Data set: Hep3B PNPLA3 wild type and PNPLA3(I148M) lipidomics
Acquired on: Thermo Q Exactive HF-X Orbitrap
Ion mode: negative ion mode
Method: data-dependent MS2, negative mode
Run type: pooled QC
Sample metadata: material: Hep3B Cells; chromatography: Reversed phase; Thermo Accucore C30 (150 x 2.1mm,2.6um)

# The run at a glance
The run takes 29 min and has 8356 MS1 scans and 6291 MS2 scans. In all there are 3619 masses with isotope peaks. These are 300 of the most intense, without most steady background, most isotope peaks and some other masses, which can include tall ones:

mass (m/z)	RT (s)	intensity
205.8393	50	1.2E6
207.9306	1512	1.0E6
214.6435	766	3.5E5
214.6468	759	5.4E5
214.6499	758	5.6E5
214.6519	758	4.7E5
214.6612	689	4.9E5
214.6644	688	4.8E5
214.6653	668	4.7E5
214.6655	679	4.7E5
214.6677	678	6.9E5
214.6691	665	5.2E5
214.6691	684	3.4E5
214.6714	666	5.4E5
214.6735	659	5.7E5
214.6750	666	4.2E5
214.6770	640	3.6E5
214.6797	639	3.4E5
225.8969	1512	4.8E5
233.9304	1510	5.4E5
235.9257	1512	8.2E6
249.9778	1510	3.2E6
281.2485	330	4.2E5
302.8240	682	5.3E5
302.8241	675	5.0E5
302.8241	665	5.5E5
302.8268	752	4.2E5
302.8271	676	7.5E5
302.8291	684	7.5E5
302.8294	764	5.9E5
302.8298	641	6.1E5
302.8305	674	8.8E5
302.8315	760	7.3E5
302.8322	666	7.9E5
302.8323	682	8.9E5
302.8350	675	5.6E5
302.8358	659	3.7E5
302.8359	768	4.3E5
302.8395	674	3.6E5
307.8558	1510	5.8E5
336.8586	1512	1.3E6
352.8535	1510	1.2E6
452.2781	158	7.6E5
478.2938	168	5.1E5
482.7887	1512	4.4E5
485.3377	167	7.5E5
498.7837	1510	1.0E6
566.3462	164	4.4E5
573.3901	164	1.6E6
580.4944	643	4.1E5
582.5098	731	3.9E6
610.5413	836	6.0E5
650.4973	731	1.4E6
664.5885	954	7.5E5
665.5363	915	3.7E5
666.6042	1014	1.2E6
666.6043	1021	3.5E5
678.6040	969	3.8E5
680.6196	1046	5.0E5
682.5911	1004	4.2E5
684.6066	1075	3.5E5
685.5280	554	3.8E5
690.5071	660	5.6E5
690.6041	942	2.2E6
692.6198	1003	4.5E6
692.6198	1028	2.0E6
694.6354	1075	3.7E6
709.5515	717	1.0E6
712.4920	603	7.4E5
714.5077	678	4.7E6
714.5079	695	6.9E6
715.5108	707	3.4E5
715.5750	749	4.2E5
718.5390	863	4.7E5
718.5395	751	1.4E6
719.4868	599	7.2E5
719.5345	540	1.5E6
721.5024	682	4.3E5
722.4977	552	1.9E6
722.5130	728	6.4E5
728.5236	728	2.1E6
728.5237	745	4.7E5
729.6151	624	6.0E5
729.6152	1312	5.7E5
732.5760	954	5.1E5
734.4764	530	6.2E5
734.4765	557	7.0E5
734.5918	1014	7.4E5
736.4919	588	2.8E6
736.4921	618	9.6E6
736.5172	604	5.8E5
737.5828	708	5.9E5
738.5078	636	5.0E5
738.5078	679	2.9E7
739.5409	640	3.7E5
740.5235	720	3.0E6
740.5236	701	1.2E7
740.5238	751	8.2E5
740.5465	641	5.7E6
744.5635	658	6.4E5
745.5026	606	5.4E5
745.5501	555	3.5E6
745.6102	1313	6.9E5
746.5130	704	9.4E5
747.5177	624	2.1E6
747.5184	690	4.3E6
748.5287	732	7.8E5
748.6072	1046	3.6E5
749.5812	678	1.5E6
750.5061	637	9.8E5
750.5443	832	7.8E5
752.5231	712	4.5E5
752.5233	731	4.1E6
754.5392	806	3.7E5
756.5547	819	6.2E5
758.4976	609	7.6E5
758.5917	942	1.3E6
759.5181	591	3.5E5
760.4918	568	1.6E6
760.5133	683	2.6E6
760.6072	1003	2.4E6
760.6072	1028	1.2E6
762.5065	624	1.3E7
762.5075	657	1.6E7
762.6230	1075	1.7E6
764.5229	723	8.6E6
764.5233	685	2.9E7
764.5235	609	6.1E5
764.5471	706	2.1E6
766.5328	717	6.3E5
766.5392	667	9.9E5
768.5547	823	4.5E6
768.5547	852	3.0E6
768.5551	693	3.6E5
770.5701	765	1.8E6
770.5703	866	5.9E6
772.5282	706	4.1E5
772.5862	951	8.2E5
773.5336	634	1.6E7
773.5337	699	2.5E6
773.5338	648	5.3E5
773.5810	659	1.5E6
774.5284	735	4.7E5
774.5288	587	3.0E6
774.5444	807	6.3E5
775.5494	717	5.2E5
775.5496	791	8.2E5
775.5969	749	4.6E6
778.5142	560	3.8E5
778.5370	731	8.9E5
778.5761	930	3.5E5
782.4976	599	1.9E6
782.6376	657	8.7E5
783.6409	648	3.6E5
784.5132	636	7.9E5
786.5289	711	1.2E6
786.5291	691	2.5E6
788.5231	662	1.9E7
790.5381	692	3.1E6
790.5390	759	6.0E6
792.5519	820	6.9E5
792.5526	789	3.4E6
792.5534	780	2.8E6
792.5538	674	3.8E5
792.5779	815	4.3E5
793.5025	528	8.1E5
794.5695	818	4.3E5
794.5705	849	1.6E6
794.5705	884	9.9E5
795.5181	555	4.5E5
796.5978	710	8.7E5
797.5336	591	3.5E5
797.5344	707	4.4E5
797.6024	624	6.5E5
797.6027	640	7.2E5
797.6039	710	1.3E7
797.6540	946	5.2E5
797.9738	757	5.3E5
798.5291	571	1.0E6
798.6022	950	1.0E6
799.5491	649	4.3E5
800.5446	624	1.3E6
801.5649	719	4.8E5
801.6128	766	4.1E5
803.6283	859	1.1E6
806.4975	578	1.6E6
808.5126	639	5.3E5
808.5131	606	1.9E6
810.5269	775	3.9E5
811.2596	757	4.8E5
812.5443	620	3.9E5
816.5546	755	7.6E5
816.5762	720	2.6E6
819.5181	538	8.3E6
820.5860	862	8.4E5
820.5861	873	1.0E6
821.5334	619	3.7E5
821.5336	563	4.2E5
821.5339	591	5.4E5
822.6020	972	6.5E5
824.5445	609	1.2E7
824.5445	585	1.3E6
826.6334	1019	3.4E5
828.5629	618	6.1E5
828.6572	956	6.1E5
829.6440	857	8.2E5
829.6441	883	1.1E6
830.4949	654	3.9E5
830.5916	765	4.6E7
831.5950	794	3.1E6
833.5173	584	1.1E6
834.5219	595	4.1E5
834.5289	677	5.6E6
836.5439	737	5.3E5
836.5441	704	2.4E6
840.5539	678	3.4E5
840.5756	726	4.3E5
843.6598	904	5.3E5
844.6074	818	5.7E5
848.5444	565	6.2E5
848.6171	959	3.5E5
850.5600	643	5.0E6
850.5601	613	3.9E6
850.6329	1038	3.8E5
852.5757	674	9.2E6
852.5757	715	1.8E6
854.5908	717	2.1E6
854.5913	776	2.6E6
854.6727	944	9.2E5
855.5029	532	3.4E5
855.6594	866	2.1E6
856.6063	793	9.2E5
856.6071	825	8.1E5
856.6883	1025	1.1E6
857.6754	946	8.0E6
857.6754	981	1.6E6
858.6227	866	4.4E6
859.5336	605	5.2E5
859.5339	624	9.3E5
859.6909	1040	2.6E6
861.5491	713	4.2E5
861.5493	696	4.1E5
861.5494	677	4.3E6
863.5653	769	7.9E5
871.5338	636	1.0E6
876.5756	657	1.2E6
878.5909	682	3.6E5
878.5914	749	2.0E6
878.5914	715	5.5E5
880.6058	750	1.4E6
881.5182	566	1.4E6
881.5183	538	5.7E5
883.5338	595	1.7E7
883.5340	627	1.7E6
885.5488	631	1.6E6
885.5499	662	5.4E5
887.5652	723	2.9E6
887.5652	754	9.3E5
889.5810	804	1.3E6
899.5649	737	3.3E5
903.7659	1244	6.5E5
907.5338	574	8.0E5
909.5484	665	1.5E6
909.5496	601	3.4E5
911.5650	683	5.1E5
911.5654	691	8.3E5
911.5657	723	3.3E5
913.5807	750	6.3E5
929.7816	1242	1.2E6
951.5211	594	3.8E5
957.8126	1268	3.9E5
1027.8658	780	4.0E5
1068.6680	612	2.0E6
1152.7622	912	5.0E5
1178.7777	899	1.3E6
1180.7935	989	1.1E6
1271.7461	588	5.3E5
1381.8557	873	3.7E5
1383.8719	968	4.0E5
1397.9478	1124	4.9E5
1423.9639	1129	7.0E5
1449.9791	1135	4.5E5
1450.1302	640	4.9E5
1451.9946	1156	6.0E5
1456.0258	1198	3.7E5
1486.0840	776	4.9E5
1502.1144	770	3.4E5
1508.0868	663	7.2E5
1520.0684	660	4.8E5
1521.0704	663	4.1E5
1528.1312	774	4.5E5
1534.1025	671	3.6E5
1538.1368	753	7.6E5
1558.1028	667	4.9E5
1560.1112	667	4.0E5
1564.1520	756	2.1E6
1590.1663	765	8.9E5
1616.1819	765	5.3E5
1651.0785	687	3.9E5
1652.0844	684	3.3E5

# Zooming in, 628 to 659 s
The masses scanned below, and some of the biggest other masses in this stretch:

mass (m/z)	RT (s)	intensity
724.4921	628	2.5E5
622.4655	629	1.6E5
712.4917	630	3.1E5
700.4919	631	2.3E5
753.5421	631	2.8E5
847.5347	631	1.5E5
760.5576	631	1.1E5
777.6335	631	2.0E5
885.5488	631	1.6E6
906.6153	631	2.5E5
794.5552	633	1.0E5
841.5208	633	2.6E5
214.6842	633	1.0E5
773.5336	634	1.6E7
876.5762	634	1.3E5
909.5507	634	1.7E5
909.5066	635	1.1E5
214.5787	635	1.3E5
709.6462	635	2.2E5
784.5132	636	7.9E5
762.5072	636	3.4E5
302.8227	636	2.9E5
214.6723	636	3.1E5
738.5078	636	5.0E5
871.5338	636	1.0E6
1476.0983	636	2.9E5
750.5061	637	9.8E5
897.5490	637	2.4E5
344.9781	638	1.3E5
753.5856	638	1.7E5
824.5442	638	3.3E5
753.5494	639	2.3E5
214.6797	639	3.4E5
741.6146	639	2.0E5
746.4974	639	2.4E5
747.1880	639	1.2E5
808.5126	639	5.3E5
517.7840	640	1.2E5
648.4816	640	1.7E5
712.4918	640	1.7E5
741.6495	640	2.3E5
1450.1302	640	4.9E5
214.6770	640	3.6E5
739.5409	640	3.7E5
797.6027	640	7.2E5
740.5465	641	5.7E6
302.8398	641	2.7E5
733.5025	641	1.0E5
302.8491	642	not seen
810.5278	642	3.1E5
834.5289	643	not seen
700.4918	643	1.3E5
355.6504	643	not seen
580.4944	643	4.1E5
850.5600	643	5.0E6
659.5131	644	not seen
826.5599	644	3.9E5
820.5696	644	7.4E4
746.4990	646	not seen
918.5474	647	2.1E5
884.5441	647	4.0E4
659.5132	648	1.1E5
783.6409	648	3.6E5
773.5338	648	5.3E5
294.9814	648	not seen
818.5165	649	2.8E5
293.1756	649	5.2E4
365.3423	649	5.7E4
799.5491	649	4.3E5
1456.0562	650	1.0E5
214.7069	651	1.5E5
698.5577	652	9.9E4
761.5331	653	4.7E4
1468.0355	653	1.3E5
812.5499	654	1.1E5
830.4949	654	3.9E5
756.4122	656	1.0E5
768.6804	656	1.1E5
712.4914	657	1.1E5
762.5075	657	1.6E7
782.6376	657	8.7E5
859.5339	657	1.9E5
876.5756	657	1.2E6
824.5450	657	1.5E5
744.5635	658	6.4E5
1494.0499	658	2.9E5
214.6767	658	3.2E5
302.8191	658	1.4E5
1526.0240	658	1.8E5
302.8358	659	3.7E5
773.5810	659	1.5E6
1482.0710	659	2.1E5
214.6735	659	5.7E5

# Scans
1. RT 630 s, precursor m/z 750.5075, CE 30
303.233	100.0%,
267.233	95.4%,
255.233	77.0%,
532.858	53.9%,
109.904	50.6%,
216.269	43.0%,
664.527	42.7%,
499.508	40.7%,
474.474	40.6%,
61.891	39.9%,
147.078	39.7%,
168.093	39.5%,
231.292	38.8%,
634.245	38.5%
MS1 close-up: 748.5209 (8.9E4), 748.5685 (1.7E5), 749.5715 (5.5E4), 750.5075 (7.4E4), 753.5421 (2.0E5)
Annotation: Best ion formula, uncertain: C42H73NO8P-.

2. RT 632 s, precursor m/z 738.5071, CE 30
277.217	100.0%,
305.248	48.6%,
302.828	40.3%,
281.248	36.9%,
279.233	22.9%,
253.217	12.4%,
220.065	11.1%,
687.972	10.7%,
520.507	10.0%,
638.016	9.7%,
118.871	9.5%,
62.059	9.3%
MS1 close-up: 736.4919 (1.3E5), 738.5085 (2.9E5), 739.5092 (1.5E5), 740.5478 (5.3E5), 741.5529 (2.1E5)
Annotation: Likely formula C41H74NO8P ([M-H]-, ion C41H73NO8P-).
Peak assignments:
- m/z 305.248 C20H33O2-
- m/z 281.248 C18H33O2-
- m/z 279.233 C18H31O2-
- m/z 277.217 C18H29O2-
- m/z 253.217 C16H29O2-

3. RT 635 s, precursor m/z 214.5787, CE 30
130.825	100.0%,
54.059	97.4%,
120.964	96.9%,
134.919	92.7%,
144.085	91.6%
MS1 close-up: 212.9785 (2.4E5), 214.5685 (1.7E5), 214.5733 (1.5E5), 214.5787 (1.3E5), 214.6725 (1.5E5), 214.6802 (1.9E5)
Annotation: Reads as inorganic or metal-containing ion. The spectrum may be mixed.

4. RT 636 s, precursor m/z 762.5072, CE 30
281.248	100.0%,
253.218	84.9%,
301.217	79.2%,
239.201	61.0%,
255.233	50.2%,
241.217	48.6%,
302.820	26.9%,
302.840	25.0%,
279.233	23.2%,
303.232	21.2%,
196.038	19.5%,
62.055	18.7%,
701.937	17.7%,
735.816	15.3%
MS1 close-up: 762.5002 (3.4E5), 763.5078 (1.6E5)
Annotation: The fragments point to phosphatidylethanolamine: PE 18:1_20:5, C43H74NO8P, [M-H]-.
Peak assignments:
- m/z 303.232 C20H31O2-
- m/z 301.217 C20H29O2-
- m/z 281.248 C18H33O2-
- m/z 279.233 C18H31O2-
- m/z 255.233 C16H31O2-
- m/z 253.218 C16H29O2-
- m/z 241.217 C15H29O2-
- m/z 239.201 C15H27O2-
- m/z 196.038 C5H11NO5P-

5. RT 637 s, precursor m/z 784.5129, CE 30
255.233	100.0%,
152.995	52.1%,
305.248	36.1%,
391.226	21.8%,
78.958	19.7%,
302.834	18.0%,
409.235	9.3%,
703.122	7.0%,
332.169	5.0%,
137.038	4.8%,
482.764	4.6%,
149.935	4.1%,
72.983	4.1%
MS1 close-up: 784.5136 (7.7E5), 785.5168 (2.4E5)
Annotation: Comes out with scan 2, and the two masses fit one molecule, C41H74NO8P, as [M-H]- there and [M+HCOO]- here. So this ion is probably C42H75NO10P-.
Peak assignments:
- m/z 409.235 C19H38O7P-
- m/z 391.226 C19H36O6P-
- m/z 305.248 C20H33O2-
- m/z 255.233 C16H31O2-
- m/z 152.995 C3H6O5P-

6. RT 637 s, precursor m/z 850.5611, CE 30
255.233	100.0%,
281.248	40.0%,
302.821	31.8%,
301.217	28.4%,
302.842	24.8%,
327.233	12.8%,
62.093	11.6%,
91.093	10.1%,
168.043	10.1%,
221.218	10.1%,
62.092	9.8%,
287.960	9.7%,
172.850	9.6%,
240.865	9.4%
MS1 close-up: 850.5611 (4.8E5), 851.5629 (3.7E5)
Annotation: Best ion formula, uncertain: C47H81NO10P-.
Peak assignments:
- m/z 327.233 C22H31O2-
- m/z 301.217 C20H29O2-
- m/z 281.248 C18H33O2-
- m/z 255.233 C16H31O2-
- m/z 168.043 C4H11NO4P-

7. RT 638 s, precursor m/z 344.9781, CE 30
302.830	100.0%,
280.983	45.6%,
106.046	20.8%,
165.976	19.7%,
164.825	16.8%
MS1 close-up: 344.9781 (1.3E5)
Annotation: Reads as inorganic or metal-containing ion.

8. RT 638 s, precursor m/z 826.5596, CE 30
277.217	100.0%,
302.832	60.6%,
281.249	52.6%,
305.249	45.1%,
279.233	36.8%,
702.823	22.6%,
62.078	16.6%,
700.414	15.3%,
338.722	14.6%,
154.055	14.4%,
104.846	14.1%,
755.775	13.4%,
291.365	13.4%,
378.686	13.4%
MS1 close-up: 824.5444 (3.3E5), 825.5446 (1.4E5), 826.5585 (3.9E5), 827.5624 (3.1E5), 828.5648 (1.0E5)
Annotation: Likely formula C44H80NO8P ([M+HCOO]-, ion C45H81NO10P-).
Peak assignments:
- m/z 305.249 C20H33O2-
- m/z 281.249 C18H33O2-
- m/z 279.233 C18H31O2-
- m/z 277.217 C18H29O2-

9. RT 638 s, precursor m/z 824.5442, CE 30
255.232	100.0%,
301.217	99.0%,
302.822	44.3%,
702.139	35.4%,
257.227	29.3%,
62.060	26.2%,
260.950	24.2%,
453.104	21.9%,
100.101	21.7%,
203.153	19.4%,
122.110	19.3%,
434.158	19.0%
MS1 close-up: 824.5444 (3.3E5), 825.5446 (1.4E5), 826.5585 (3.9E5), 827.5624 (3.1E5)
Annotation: Likely the lipid PC 36:5 (C44H78NO8P, [M+HCOO]-).
Peak assignments:
- m/z 434.158 C18H29NO9P-
- m/z 301.217 C20H29O2-
- m/z 257.227 C19H29-
- m/z 255.232 C16H31O2-

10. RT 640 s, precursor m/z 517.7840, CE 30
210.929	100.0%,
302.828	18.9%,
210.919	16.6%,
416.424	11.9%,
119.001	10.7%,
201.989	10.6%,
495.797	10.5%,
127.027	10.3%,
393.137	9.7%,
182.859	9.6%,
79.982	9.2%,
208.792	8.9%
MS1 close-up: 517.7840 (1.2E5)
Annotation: Reads as inorganic or metal-containing ion.

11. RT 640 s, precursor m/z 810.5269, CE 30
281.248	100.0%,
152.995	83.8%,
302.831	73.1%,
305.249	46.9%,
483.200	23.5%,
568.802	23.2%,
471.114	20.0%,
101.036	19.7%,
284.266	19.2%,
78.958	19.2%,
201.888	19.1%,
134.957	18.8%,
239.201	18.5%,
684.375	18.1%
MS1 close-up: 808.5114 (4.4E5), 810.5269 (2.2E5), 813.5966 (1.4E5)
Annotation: Best ion formula, uncertain: C42H78NNaO10P-. Another ion of the same compound would help confirm this.

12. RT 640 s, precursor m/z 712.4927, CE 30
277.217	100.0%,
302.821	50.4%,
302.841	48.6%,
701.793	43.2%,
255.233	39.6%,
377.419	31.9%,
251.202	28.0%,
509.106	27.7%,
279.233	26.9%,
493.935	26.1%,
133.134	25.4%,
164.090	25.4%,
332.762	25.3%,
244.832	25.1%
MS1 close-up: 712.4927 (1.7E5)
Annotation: Tentatively the lipid PE 34:3 (C39H72NO8P, [M-H]-). Much of the strong signal is not assigned to this ion.

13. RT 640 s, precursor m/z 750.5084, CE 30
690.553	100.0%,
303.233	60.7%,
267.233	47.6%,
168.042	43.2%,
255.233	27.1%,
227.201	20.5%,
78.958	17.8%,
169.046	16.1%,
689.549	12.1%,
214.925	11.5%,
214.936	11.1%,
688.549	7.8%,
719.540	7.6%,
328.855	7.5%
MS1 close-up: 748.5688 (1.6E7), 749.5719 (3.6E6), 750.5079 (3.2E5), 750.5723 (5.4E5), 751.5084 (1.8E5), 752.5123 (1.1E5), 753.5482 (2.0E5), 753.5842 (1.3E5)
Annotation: Best ion formula, uncertain: C42H73NO8P-. Likely class: Glycerophospholipids. This scan alone may not settle the call. The spectrum may be mixed.
Peak assignments:
- m/z 303.233 C20H31O2-
- m/z 267.233 C17H31O2-
- m/z 255.233 C16H31O2-
- m/z 227.201 C14H27O2-
- m/z 168.042 C4H11NO4P-

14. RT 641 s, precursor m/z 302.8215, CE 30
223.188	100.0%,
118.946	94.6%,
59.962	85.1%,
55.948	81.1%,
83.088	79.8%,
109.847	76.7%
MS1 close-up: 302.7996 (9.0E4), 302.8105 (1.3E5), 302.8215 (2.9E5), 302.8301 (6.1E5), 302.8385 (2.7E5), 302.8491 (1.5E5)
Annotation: Reads as inorganic or metal-containing ion. The spectrum may be mixed.

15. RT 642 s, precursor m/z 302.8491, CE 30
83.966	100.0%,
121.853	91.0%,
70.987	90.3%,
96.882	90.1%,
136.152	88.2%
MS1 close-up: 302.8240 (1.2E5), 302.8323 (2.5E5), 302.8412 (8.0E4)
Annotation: Reads as inorganic or metal-containing ion.

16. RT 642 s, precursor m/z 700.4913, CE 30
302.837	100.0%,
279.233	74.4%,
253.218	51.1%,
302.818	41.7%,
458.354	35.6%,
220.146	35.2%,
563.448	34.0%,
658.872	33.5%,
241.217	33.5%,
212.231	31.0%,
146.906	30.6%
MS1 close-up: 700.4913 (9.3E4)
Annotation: Best ion formula, uncertain: C38H71NO8P-.

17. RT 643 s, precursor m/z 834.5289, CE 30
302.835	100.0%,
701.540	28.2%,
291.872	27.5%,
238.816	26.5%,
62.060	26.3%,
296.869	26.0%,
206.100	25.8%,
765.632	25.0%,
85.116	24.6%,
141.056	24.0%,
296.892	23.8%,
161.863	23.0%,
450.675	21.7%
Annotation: Best ion formula, uncertain: C46H77NO10P-. Much of the strong signal is not assigned to this ion.

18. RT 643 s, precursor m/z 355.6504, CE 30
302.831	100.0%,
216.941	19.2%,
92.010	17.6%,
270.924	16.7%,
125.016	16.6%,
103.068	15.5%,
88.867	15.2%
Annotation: Reads as inorganic or metal-containing ion.

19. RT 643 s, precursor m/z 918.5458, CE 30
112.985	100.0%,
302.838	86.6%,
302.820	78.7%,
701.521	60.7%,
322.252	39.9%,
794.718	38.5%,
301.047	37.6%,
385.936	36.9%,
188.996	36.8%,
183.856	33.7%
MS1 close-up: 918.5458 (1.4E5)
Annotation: The ion is C48H82NNaO12P-. Another ion of the same compound would help confirm this.

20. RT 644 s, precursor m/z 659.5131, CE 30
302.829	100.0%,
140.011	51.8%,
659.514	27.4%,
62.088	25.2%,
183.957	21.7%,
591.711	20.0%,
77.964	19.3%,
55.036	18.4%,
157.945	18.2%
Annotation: Best ion formula, uncertain: C36H72N2O6P-. Much of the strong signal is not assigned to this ion.

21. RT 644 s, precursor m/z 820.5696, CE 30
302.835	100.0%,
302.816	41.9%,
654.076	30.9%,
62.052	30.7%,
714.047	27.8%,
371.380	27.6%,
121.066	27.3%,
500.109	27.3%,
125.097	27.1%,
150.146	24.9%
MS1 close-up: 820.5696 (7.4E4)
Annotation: No confident formula. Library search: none.

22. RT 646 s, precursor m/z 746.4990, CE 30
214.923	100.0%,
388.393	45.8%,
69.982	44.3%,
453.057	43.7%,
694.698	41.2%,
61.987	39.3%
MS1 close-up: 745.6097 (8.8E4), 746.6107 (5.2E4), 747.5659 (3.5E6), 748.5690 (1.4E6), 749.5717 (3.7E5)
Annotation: Best ion formula, uncertain: C39H73NO10P-. Another ion of the same compound would help confirm this.

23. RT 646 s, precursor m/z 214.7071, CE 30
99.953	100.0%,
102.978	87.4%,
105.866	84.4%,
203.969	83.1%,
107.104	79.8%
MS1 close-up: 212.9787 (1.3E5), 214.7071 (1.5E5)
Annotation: Reads as inorganic or metal-containing ion.

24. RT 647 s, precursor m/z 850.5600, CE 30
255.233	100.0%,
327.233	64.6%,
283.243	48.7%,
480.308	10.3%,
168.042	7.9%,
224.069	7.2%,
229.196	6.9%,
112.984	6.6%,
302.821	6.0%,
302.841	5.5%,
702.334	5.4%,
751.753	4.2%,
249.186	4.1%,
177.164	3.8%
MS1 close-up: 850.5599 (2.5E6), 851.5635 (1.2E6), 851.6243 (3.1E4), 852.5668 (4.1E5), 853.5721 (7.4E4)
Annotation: Likely the lipid PC 38:6 (C46H80NO8P, [M+HCOO]-).
Peak assignments:
- m/z 480.308 C23H47NO7P-
- m/z 327.233 C22H31O2-
- m/z 283.243 C21H31-
- m/z 255.233 C16H31O2-
- m/z 249.186 C16H25O2-
- m/z 229.196 C17H25-
- m/z 224.069 C7H15NO5P-
- m/z 168.042 C4H11NO4P-

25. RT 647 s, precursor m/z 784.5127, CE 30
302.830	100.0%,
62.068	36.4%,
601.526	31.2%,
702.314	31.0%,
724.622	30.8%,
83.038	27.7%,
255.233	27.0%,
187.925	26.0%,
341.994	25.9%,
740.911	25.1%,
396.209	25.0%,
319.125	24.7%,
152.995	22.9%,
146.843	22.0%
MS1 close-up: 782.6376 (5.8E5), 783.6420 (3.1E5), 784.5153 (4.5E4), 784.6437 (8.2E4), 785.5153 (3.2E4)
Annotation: This mass peaks at the same time as that of scan 2, and the two masses fit one molecule, C41H74NO8P, as [M-H]- there and [M+HCOO]- here. So this ion is probably C42H75NO10P-.

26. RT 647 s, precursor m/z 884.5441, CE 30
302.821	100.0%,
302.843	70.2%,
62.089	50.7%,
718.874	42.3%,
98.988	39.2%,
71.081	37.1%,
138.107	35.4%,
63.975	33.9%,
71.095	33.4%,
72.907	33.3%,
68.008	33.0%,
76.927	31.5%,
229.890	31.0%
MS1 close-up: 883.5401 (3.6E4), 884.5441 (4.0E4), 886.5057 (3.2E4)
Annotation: Best ion formula, uncertain: C50H79NO10P-. Much of the strong signal is not assigned to this ion.

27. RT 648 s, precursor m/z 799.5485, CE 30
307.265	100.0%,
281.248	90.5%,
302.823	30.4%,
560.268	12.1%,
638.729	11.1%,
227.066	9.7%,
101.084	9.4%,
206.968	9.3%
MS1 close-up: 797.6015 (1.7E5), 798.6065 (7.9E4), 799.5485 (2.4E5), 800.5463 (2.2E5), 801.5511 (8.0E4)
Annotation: The ion is C44H80O10P-. Likely class: Glycerophospholipids.
Peak assignments:
- m/z 307.265 C20H35O2-
- m/z 281.248 C18H33O2-

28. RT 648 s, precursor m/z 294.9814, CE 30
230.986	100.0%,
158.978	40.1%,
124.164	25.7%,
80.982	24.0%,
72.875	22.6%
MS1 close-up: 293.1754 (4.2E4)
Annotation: Reads as inorganic or metal-containing ion.

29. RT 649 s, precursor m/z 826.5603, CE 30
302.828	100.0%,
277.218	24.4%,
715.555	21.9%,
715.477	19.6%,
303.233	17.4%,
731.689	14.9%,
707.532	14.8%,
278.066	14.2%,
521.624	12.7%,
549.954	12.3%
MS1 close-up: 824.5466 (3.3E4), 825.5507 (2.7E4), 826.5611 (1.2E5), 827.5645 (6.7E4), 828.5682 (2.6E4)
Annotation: Best ion formula, uncertain: C45H81NO10P-. Much of the strong signal is not assigned to this ion.

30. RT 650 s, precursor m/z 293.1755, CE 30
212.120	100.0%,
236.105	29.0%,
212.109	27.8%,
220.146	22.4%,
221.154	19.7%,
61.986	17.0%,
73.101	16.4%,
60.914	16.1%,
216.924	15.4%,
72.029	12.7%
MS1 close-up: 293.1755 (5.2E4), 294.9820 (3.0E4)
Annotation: Best ion formula, uncertain: C17H25O4-.
Peak assignments:
- m/z 236.105 C13H16O4-•
- m/z 221.154 C14H21O2-
- m/z 220.146 C14H20O2-•
- m/z 212.120 C15H16O-•

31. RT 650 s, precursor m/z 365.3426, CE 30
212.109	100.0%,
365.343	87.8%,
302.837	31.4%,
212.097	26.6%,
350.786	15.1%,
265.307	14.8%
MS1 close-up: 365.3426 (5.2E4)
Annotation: Best ion formula, uncertain: C24H45O2-. Much of the strong signal is not assigned to this ion.

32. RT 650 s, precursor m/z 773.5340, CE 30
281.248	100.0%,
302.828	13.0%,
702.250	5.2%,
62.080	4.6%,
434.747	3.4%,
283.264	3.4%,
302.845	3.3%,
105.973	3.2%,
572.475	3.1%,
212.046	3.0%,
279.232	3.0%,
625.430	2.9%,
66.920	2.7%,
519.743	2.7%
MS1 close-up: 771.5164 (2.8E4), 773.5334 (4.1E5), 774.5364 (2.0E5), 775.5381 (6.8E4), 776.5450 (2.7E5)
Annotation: Likely formula C42H79O10P ([M-H]-, ion C42H78O10P-). Likely class: Glycerophospholipids.
Peak assignments:
- m/z 281.248 C18H33O2-

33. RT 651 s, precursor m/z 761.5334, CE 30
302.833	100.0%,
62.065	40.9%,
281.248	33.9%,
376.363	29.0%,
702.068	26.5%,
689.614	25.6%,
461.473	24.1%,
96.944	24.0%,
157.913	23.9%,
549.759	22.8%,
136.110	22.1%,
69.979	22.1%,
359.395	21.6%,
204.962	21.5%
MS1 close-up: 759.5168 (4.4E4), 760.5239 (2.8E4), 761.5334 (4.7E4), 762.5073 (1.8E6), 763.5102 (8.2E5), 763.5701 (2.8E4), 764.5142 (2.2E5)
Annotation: Best ion formula, uncertain: C41H78O10P-. Much of the strong signal is not assigned to this ion.

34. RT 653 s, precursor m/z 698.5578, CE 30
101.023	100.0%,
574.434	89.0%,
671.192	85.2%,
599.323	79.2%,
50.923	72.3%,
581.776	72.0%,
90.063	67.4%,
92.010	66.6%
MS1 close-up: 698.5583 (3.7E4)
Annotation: Best ion formula, uncertain: C40H76NO8-. Much of the strong signal is not assigned to this ion.

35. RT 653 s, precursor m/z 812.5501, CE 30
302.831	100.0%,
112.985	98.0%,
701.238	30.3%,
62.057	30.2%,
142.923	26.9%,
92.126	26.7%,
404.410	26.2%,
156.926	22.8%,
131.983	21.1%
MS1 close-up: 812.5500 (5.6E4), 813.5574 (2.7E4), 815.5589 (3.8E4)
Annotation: Best ion formula, uncertain: C42H77F3NO10-. Another ion of the same compound would help confirm this. Much of the strong signal is not assigned to this ion.

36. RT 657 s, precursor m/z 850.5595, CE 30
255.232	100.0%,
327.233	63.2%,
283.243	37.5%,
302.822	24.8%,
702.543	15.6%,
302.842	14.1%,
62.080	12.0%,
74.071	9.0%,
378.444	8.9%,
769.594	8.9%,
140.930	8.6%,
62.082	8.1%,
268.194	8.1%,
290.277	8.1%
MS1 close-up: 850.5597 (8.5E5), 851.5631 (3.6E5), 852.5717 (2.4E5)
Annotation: Tentatively the lipid PC 38:6 (C46H80NO8P, [M+HCOO]-).
Peak assignments:
- m/z 702.543 C39H77NO7P-
- m/z 327.233 C22H31O2-
- m/z 283.243 C21H31-
- m/z 255.232 C16H31O2-

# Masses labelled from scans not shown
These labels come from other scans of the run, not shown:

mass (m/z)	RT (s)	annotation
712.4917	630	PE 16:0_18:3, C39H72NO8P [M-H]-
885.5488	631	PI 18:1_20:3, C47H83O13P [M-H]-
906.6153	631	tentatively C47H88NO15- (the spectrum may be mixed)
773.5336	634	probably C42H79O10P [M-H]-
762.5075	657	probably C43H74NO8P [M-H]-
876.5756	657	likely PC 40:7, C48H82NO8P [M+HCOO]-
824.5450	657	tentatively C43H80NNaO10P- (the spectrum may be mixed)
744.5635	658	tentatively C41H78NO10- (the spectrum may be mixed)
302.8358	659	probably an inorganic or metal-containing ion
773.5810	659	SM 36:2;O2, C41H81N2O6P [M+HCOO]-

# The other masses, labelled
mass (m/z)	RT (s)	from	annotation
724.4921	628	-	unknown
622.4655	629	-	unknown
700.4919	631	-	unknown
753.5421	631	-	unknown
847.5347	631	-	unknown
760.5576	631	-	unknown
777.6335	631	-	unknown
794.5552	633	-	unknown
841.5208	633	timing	probably [M-H+HCOONa]- of the molecule that gives 773.5336 (C42H79O10P)
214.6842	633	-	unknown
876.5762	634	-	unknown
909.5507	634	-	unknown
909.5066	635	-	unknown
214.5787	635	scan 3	probably an inorganic or metal-containing ion
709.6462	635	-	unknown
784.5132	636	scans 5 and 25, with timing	probably [M+HCOO]- of the molecule that gives 738.5078 (C41H74NO8P)
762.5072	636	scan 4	PE 18:1_20:5, C43H74NO8P [M-H]-
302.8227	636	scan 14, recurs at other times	probably an inorganic or metal-containing ion (perhaps background, or a peak's tail)
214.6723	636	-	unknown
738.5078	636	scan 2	probably C41H74NO8P [M-H]-
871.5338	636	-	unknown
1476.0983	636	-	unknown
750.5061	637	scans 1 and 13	tentatively C42H73NO8P-
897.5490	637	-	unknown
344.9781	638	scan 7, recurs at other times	probably an inorganic or metal-containing ion (perhaps background, or a peak's tail)
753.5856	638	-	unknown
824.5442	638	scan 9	likely PC 36:5, C44H78NO8P [M+HCOO]-
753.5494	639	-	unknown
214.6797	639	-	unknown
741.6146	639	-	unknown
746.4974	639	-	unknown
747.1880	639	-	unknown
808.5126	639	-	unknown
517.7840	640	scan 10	probably an inorganic or metal-containing ion
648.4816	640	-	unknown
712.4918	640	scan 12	tentatively PE 34:3, C39H72NO8P [M-H]- (the spectrum may be mixed)
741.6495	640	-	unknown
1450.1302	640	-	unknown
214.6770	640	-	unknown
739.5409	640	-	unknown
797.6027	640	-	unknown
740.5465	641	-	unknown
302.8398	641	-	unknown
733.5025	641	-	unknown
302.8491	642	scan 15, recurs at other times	probably an inorganic or metal-containing ion (not in the survey scan, so doubtful) (perhaps background, or a peak's tail)
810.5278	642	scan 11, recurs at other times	tentatively C42H78NNaO10P- (perhaps background, or a peak's tail)
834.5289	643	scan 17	tentatively C46H77NO10P- (the spectrum may be mixed) (not in the survey scan, so doubtful)
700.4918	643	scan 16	tentatively C38H71NO8P-
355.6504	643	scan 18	probably an inorganic or metal-containing ion (not in the survey scan, so doubtful)
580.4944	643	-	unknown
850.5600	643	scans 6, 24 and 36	likely PC 38:6, C46H80NO8P [M+HCOO]-
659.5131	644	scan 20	tentatively C36H72N2O6P- (the spectrum may be mixed) (not in the survey scan, so doubtful)
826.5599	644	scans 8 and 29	probably C44H80NO8P [M+HCOO]-
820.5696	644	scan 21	unknown
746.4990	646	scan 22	tentatively C39H73NO10P- (not in the survey scan, so doubtful)
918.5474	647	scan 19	probably C48H82NNaO12P-
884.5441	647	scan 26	tentatively C50H79NO10P- (the spectrum may be mixed)
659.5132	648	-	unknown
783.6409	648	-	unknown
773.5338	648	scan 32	probably C42H79O10P [M-H]-
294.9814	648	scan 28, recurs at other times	probably an inorganic or metal-containing ion (not in the survey scan, so doubtful) (perhaps background, or a peak's tail)
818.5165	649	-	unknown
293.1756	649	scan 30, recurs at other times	tentatively C17H25O4- (perhaps background, or a peak's tail)
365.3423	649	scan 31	tentatively C24H45O2- (the spectrum may be mixed)
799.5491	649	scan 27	C44H80O10P-
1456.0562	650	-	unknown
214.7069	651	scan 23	probably an inorganic or metal-containing ion
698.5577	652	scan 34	tentatively C40H76NO8- (the spectrum may be mixed)
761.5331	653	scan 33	tentatively C41H78O10P- (the spectrum may be mixed)
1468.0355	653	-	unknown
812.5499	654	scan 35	tentatively C42H77F3NO10- (the spectrum may be mixed)
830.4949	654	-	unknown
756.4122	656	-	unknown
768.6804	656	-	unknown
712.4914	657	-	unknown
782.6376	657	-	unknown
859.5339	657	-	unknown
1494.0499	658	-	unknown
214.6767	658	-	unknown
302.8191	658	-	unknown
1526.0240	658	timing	probably [2M-H]- of the molecule that gives 762.5075 (C43H74NO8P)
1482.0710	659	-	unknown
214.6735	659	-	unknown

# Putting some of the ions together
- At 634 s, 2 masses probably come from one molecule, C42H79O10P: 773.5336 [M-H]- and 841.5208 [M-H+HCOONa]-.
- At 636 s, 2 masses probably come from one molecule, C41H74NO8P: 738.5078 [M-H]- and 784.5132 [M+HCOO]-.
- At 657 s, 2 masses probably come from one molecule, C43H74NO8P: 762.5075 [M-H]- and 1526.0240 [2M-H]-.